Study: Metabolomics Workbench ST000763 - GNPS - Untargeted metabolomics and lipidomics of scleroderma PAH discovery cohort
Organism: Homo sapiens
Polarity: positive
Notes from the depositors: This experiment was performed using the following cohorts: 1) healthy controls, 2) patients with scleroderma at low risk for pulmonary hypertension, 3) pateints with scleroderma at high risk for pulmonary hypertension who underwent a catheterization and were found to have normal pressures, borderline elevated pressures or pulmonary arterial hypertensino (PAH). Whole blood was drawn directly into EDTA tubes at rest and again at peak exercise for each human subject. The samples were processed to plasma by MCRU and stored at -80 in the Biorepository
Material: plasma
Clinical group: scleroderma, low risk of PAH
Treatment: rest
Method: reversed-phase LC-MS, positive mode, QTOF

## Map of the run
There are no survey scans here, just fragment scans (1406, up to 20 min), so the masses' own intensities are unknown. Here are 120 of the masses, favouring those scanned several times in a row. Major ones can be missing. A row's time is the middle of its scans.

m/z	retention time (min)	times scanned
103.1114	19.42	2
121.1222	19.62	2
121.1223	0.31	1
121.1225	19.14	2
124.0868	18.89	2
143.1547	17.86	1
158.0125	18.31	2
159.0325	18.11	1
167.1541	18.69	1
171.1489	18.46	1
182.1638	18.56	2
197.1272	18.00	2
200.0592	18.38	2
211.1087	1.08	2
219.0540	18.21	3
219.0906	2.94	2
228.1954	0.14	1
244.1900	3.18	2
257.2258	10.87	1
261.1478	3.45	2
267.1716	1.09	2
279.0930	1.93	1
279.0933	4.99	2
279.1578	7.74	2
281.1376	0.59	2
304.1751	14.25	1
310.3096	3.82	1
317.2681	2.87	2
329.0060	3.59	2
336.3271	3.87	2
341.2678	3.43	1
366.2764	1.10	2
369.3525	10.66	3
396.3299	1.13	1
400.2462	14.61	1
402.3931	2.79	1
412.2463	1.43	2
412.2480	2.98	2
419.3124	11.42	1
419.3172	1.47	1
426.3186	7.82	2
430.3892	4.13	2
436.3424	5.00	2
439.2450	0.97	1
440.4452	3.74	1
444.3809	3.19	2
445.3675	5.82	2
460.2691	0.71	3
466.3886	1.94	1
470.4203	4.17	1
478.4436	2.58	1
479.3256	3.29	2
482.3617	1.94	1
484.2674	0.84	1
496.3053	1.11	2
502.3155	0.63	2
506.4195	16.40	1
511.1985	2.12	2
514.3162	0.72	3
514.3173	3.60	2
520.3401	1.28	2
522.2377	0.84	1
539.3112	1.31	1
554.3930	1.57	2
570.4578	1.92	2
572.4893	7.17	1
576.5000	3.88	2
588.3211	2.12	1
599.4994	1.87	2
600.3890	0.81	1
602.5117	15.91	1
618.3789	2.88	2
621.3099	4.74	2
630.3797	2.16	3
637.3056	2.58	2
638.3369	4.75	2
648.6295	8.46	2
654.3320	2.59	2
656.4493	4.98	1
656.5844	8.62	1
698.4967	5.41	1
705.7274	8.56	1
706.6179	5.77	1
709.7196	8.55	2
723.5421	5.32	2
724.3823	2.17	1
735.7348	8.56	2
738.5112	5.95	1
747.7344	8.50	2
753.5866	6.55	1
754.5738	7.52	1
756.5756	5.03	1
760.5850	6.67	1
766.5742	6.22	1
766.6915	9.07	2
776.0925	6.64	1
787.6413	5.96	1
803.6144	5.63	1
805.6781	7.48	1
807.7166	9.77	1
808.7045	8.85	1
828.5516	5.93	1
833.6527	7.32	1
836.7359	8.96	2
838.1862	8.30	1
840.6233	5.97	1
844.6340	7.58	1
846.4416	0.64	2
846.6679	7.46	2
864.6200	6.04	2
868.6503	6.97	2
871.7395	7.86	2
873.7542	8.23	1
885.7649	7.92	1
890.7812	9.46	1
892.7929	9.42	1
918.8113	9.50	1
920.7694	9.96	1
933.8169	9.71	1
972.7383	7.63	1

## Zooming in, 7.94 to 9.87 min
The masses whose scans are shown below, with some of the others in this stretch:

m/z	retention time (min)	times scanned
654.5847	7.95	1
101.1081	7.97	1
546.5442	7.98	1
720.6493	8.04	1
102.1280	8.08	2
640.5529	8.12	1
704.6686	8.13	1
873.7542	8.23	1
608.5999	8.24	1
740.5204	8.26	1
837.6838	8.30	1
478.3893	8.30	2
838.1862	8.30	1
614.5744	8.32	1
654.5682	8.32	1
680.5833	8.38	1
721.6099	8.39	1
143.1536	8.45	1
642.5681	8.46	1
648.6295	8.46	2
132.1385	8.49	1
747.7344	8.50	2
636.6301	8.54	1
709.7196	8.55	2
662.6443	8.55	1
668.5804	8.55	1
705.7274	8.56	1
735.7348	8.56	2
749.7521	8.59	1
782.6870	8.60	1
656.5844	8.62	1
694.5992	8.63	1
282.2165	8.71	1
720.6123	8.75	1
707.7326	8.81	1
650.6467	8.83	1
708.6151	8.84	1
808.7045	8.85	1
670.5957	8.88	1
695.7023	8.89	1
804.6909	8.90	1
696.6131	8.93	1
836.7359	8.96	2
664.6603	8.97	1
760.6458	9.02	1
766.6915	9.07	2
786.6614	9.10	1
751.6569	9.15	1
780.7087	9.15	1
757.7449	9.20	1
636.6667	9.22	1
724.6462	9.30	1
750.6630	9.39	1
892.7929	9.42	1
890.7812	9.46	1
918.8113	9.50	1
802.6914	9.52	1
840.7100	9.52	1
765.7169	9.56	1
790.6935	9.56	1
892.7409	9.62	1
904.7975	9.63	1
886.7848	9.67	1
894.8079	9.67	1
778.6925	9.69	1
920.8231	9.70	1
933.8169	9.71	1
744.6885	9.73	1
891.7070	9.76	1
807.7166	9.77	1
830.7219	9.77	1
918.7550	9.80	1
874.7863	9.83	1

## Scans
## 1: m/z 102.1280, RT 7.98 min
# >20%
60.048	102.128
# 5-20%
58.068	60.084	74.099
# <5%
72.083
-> Ion formula probably C6H16N+.

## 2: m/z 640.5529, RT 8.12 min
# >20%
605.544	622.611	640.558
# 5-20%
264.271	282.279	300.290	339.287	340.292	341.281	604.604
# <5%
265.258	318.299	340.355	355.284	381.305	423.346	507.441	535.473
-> Ion formula probably C38H74NO6+.

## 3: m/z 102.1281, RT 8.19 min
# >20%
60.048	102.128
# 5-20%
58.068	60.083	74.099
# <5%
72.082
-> Ion formula probably C6H16N+.

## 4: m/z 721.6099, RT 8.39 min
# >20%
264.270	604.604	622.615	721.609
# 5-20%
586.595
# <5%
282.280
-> Composition C43H81N2O6+; not identified further. Another ion of the same compound would help confirm this.
Assigned peaks:
  721.609 C43H81N2O6+ precursor
  622.615 C40H80NO3+ loss of C3HNO3
  604.604 C40H78NO2+ loss of C3H3NO4
  586.595 C40H76NO+ loss of C3H5NO5
  264.270 C18H34N+

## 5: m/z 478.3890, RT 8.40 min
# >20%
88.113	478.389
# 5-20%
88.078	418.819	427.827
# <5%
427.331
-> Ion formula probably C29H52NO4+. Likely class: Steroids and steroid derivatives. This scan alone may not settle the call.
Assigned peaks:
  478.389 C29H52NO4+ precursor
  88.113 C5H14N+

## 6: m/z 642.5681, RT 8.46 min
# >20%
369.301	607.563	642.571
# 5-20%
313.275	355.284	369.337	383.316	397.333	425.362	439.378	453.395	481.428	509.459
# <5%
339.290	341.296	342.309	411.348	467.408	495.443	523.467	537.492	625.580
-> [M+NH4]+ of TG 35:0, C38H72O6 (rule-based lipid annotation). Sum composition; the individual chains are not resolved.
Assigned peaks:
  642.571 C38H76NO6+ precursor
  509.459 C32H61O4+ loss of C6H15NO2
  495.443 C31H59O4+ loss of C7H17NO2
  481.428 C30H57O4+ loss of C8H19NO2
  453.395 C28H53O4+ loss of C10H23NO2
  439.378 C27H51O4+
  425.362 C26H49O4+
  411.348 C25H47O4+
  397.333 C24H45O4+
  383.316 C23H43O4+
  369.337 C23H45O3+
  369.301 C22H41O4+
  355.284 C21H39O4+
  313.275 C19H37O3+

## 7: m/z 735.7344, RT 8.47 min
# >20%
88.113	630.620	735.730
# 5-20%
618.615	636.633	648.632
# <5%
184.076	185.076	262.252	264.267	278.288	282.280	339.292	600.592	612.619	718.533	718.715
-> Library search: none. Ranked ion formulas (unconfirmed): C47H95N2O3+ 0.19. Fragments with one fitting formula: 88.113 C5H14N+.

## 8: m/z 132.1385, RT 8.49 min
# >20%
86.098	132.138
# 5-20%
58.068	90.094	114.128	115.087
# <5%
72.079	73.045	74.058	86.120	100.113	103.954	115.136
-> Ion formula probably C7H18NO+. This spectrum alone may not be enough to confirm it.
Assigned peaks:
  132.138 C7H18NO+ precursor
  114.128 C7H16N+ loss of H2O
  100.113 C6H14N+ loss of CH4O
  86.098 C5H12N+ loss of C2H6O

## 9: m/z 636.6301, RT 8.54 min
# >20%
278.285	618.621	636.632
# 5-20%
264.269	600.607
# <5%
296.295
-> Ion C41H82NO3+, likely [M+H]+ of C41H81NO3; structure open. Likely class: Sphingolipids.
Assigned peaks:
  636.632 C41H82NO3+ precursor
  618.621 C41H80NO2+ loss of H2O
  600.607 C41H78NO+ loss of 2 H2O
  296.295 C19H38NO+
  278.285 C19H36N+
  264.269 C18H34N+

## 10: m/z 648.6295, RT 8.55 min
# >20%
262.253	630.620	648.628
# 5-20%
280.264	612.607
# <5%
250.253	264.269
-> Composition C42H82NO3+; not identified further. Likely class: Sphingolipids.
Assigned peaks:
  648.628 C42H82NO3+ precursor
  630.620 C42H80NO2+ loss of H2O
  612.607 C42H78NO+ loss of 2 H2O
  280.264 C18H34NO+
  262.253 C18H32N+

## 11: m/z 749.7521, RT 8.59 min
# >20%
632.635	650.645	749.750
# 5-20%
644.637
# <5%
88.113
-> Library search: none. Ranked ion formulas (unconfirmed): C48H97N2O3+ 0.24.

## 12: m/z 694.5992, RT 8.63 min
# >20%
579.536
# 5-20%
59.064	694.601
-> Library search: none. Ranked ion formulas (unconfirmed): C42H80NO6+ 0.84.

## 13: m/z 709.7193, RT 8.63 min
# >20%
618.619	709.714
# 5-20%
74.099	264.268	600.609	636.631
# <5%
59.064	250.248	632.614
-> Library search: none. Ranked ion formulas (unconfirmed): C45H93N2O3+ 0.10.

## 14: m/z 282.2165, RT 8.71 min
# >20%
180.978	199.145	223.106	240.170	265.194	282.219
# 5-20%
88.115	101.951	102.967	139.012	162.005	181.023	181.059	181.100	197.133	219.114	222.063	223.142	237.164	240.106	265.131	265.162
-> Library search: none. No formula scored well. Neutral losses: C3H6 to 240.170.

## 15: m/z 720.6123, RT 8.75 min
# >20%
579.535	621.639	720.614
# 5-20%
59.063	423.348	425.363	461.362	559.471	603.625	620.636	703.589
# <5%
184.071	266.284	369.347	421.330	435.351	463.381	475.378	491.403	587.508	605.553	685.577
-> [M+NH4]+ of TG 41:3, C44H78O6 (rule-based lipid annotation). Sum composition; the individual chains are not resolved.
Assigned peaks:
  720.614 C44H82NO6+ precursor
  703.589 C44H79O6+ loss of NH3
  685.577 C44H77O5+ loss of H2O + NH3
  620.636 C41H82NO2+ loss of C3O4
  605.553 C39H73O4+ loss of C5H9NO2
  579.535 C37H71O4+ loss of C7H11NO2
  559.471 C36H63O4+ loss of C8H19NO2
  475.378 C30H51O4+
  463.381 C29H51O4+
  461.362 C29H49O4+
  425.363 C26H49O4+
  423.348 C26H47O4+
  266.284 C18H36N+

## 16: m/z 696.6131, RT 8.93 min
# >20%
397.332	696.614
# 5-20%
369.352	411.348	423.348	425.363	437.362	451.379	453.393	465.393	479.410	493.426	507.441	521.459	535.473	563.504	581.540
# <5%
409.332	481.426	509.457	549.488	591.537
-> Composition C42H82NO6+; not identified further.
Assigned peaks:
  696.614 C42H82NO6+ precursor
  591.537 C38H71O4+ loss of C4H11NO2
  563.504 C36H67O4+ loss of C6H15NO2
  549.488 C35H65O4+ loss of C7H17NO2
  535.473 C34H63O4+ loss of C8H19NO2
  521.459 C33H61O4+ loss of C9H21NO2
  509.457 C32H61O4+ loss of C10H21NO2
  507.441 C32H59O4+ loss of C10H23NO2
  493.426 C31H57O4+
  481.426 C30H57O4+
  479.410 C30H55O4+
  465.393 C29H53O4+
  453.393 C28H53O4+
  451.379 C28H51O4+
  437.362 C27H49O4+
  425.363 C26H49O4+
  423.348 C26H47O4+
  411.348 C25H47O4+
  409.332 C25H45O4+
  397.332 C24H45O4+
  369.352 C27H45+

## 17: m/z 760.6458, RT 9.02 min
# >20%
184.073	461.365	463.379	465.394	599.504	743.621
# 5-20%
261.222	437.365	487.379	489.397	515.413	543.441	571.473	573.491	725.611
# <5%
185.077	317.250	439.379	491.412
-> [M+NH4]+ of TG 44:4, C47H82O6 (rule-based lipid annotation). Only the total of carbons and double bonds is known.
Assigned peaks:
  743.621 C47H83O6+ loss of NH3
  725.611 C47H81O5+ loss of H2O + NH3
  599.504 C39H67O4+ loss of C8H19NO2
  573.491 C37H65O4+ loss of C10H21NO2
  571.473 C37H63O4+ loss of C10H23NO2
  543.441 C35H59O4+
  515.413 C33H55O4+
  489.397 C31H53O4+
  487.379 C31H51O4+
  465.394 C29H53O4+
  463.379 C29H51O4+
  461.365 C29H49O4+
  439.379 C27H51O4+
  437.365 C27H49O4+
  317.250 C21H33O2+
  261.222 C18H29O+

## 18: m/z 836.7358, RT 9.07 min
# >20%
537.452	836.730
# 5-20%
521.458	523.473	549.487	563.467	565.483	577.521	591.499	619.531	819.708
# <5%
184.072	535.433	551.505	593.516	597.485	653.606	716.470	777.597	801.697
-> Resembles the [M+NH4]+ spectrum of TG 47:1 (m/z 808.7389); the precursor differs by +CO. Formula C51H94O7, [M+NH4]+. Treat the relationship as a lead only.
Assigned peaks:
  836.730 C51H98NO7+ precursor
  619.531 C39H71O5+
  591.499 C37H67O5+
  565.483 C35H65O5+
  563.467 C35H63O5+
  549.487 C35H65O4+
  537.452 C33H61O5+
  523.473 C33H63O4+
  521.458 C33H61O4+

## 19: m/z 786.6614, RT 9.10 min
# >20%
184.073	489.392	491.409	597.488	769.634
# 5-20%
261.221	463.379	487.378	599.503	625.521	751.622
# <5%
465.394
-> [M+NH4]+ of TG 46:5, C49H84O6 (rule-based lipid annotation).
Assigned peaks:
  769.634 C49H85O6+ loss of NH3
  625.521 C41H69O4+ loss of C8H19NO2
  599.503 C39H67O4+ loss of C10H21NO2
  597.488 C39H65O4+ loss of C10H23NO2
  491.409 C31H55O4+
  487.378 C31H51O4+
  465.394 C29H53O4+
  463.379 C29H51O4+
  261.221 C18H29O+

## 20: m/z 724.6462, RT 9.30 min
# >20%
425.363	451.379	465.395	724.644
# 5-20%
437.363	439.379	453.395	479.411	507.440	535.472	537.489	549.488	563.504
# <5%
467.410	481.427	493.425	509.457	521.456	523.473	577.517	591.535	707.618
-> Level 3: TG 41:1 | C44H82O6 | [M+NH4]+. Only the total of carbons and double bonds is known.
Assigned peaks:
  724.644 C44H86NO6+ precursor
  707.618 C44H83O6+ loss of NH3
  591.535 C38H71O4+ loss of C6H15NO2
  563.504 C36H67O4+ loss of C8H19NO2
  549.488 C35H65O4+ loss of C9H21NO2
  537.489 C34H65O4+ loss of C10H21NO2
  535.472 C34H63O4+ loss of C10H23NO2
  523.473 C33H63O4+
  521.456 C33H61O4+
  509.457 C32H61O4+
  507.440 C32H59O4+
  493.425 C31H57O4+
  481.427 C30H57O4+
  479.411 C30H55O4+
  467.410 C29H55O4+
  465.395 C29H53O4+
  453.395 C28H53O4+
  451.379 C28H51O4+
  439.379 C27H51O4+
  437.363 C27H49O4+
  425.363 C26H49O4+

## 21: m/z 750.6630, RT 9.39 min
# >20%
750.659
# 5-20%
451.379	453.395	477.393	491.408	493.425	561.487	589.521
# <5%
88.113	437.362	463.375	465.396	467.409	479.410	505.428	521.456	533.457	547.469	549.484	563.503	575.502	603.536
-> Composition C46H88NO6+; not identified further. Likely class: Glycerolipids.
Assigned peaks:
  750.659 C46H88NO6+ precursor
  603.536 C39H71O4+ loss of C7H17NO2
  589.521 C38H69O4+ loss of C8H19NO2
  575.502 C37H67O4+ loss of C9H21NO2
  563.503 C36H67O4+ loss of C10H21NO2
  561.487 C36H65O4+ loss of C10H23NO2
  533.457 C34H61O4+
  521.456 C33H61O4+
  505.428 C32H57O4+
  493.425 C31H57O4+
  479.410 C30H55O4+
  477.393 C30H53O4+
  465.396 C29H53O4+
  453.395 C28H53O4+
  451.379 C28H51O4+

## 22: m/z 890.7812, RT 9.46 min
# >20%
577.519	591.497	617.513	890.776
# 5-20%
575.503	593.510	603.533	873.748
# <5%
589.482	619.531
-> Precursor ion composition C55H104NO7+; no structure assigned.
Assigned peaks:
  890.776 C55H104NO7+ precursor
  619.531 C39H71O5+
  617.513 C39H69O5+
  591.497 C37H67O5+
  589.482 C37H65O5+
  577.519 C37H69O4+
  575.503 C37H67O4+

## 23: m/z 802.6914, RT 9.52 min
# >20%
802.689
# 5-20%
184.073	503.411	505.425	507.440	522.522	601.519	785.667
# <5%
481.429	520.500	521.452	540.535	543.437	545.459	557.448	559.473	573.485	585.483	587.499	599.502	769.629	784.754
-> Level 4: C50H92NO6+.
Assigned peaks:
  802.689 C50H92NO6+ precursor
  785.667 C50H89O6+ loss of NH3
  601.519 C39H69O4+
  559.473 C36H63O4+
  557.448 C35H59NO4+•
  545.459 C35H61O4+
  540.535 C34H70NO3+
  520.500 C38H64+•
  507.440 C32H59O4+
  505.425 C32H57O4+
  503.411 C32H55O4+

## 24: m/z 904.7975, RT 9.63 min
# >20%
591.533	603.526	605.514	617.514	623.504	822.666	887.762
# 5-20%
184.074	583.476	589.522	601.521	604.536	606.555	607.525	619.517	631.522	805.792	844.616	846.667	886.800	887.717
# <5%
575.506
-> Ion formula probably C56H106NO7+. Another ion of the same compound would help confirm this.

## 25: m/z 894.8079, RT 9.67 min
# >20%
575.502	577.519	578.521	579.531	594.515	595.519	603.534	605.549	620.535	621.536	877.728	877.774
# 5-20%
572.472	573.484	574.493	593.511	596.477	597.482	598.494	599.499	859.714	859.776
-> Ion formula probably C55H108NO7+.

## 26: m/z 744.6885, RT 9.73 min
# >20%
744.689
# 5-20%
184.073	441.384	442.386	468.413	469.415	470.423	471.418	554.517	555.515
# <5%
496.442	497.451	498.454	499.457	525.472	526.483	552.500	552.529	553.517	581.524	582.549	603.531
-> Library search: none. Ranked ion formulas (unconfirmed): C48H90NO4+ 0.47.

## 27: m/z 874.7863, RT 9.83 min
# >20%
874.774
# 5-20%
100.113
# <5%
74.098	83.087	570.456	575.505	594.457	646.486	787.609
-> Composition C55H104NO6+; not identified further. Likely class: Glycerolipids.
Assigned peaks:
  575.505 C37H67O4+

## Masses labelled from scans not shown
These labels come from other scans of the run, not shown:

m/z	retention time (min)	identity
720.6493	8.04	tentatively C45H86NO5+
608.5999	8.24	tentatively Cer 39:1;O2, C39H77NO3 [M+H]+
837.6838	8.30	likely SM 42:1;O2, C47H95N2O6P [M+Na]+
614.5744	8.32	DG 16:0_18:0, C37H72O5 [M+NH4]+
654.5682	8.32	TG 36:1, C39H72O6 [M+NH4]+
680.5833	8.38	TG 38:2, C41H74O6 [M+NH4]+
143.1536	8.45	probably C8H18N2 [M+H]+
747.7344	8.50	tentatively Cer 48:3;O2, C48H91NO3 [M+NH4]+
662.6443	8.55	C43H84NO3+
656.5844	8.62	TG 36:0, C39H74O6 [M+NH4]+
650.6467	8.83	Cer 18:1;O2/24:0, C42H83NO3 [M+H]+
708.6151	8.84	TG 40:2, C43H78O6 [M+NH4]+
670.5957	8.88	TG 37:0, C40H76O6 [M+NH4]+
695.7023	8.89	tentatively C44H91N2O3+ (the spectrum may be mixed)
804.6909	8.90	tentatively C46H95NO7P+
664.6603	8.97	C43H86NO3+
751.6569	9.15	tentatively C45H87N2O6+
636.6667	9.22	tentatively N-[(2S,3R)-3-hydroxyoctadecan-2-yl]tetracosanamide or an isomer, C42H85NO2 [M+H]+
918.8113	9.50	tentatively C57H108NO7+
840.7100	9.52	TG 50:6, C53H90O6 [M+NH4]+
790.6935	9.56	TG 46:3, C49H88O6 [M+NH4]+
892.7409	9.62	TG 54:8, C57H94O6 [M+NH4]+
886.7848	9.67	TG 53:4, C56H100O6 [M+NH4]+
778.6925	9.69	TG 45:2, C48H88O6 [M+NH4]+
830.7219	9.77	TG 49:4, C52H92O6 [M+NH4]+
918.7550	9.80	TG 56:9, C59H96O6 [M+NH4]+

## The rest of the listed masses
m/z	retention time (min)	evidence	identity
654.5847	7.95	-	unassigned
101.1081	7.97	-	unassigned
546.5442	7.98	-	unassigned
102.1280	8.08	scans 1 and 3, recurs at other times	tentatively C6H16N+ (perhaps background, or a peak's tail)
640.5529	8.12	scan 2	tentatively C38H74NO6+
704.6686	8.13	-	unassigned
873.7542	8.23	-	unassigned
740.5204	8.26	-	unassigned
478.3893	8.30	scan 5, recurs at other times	tentatively C29H52NO4+ (perhaps background, or a peak's tail)
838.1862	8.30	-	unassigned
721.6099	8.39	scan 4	probably C43H81N2O6+
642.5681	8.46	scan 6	TG 35:0, C38H72O6 [M+NH4]+
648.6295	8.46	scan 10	C42H82NO3+
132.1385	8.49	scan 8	tentatively C7H18NO+
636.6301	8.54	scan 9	probably C41H81NO3 [M+H]+
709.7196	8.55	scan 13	unassigned
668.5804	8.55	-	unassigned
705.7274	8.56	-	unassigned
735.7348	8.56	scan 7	unassigned
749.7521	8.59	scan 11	unassigned
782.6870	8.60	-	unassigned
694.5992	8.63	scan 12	unassigned
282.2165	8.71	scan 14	unassigned
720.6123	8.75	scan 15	TG 41:3, C44H78O6 [M+NH4]+
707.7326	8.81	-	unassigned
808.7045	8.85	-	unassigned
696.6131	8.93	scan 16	C42H82NO6+
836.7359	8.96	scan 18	probably C51H94O7 [M+NH4]+
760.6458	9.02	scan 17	TG 44:4, C47H82O6 [M+NH4]+
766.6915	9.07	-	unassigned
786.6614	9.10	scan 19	TG 46:5, C49H84O6 [M+NH4]+
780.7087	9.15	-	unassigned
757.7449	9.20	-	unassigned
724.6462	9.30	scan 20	TG 41:1, C44H82O6 [M+NH4]+
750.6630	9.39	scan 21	C46H88NO6+
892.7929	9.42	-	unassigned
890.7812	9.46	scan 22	C55H104NO7+
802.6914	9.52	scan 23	C50H92NO6+
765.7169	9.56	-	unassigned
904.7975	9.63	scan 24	tentatively C56H106NO7+
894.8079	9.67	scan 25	tentatively C55H108NO7+
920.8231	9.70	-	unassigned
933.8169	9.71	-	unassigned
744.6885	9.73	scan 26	unassigned
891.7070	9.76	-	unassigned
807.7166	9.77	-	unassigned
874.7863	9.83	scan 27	C55H104NO6+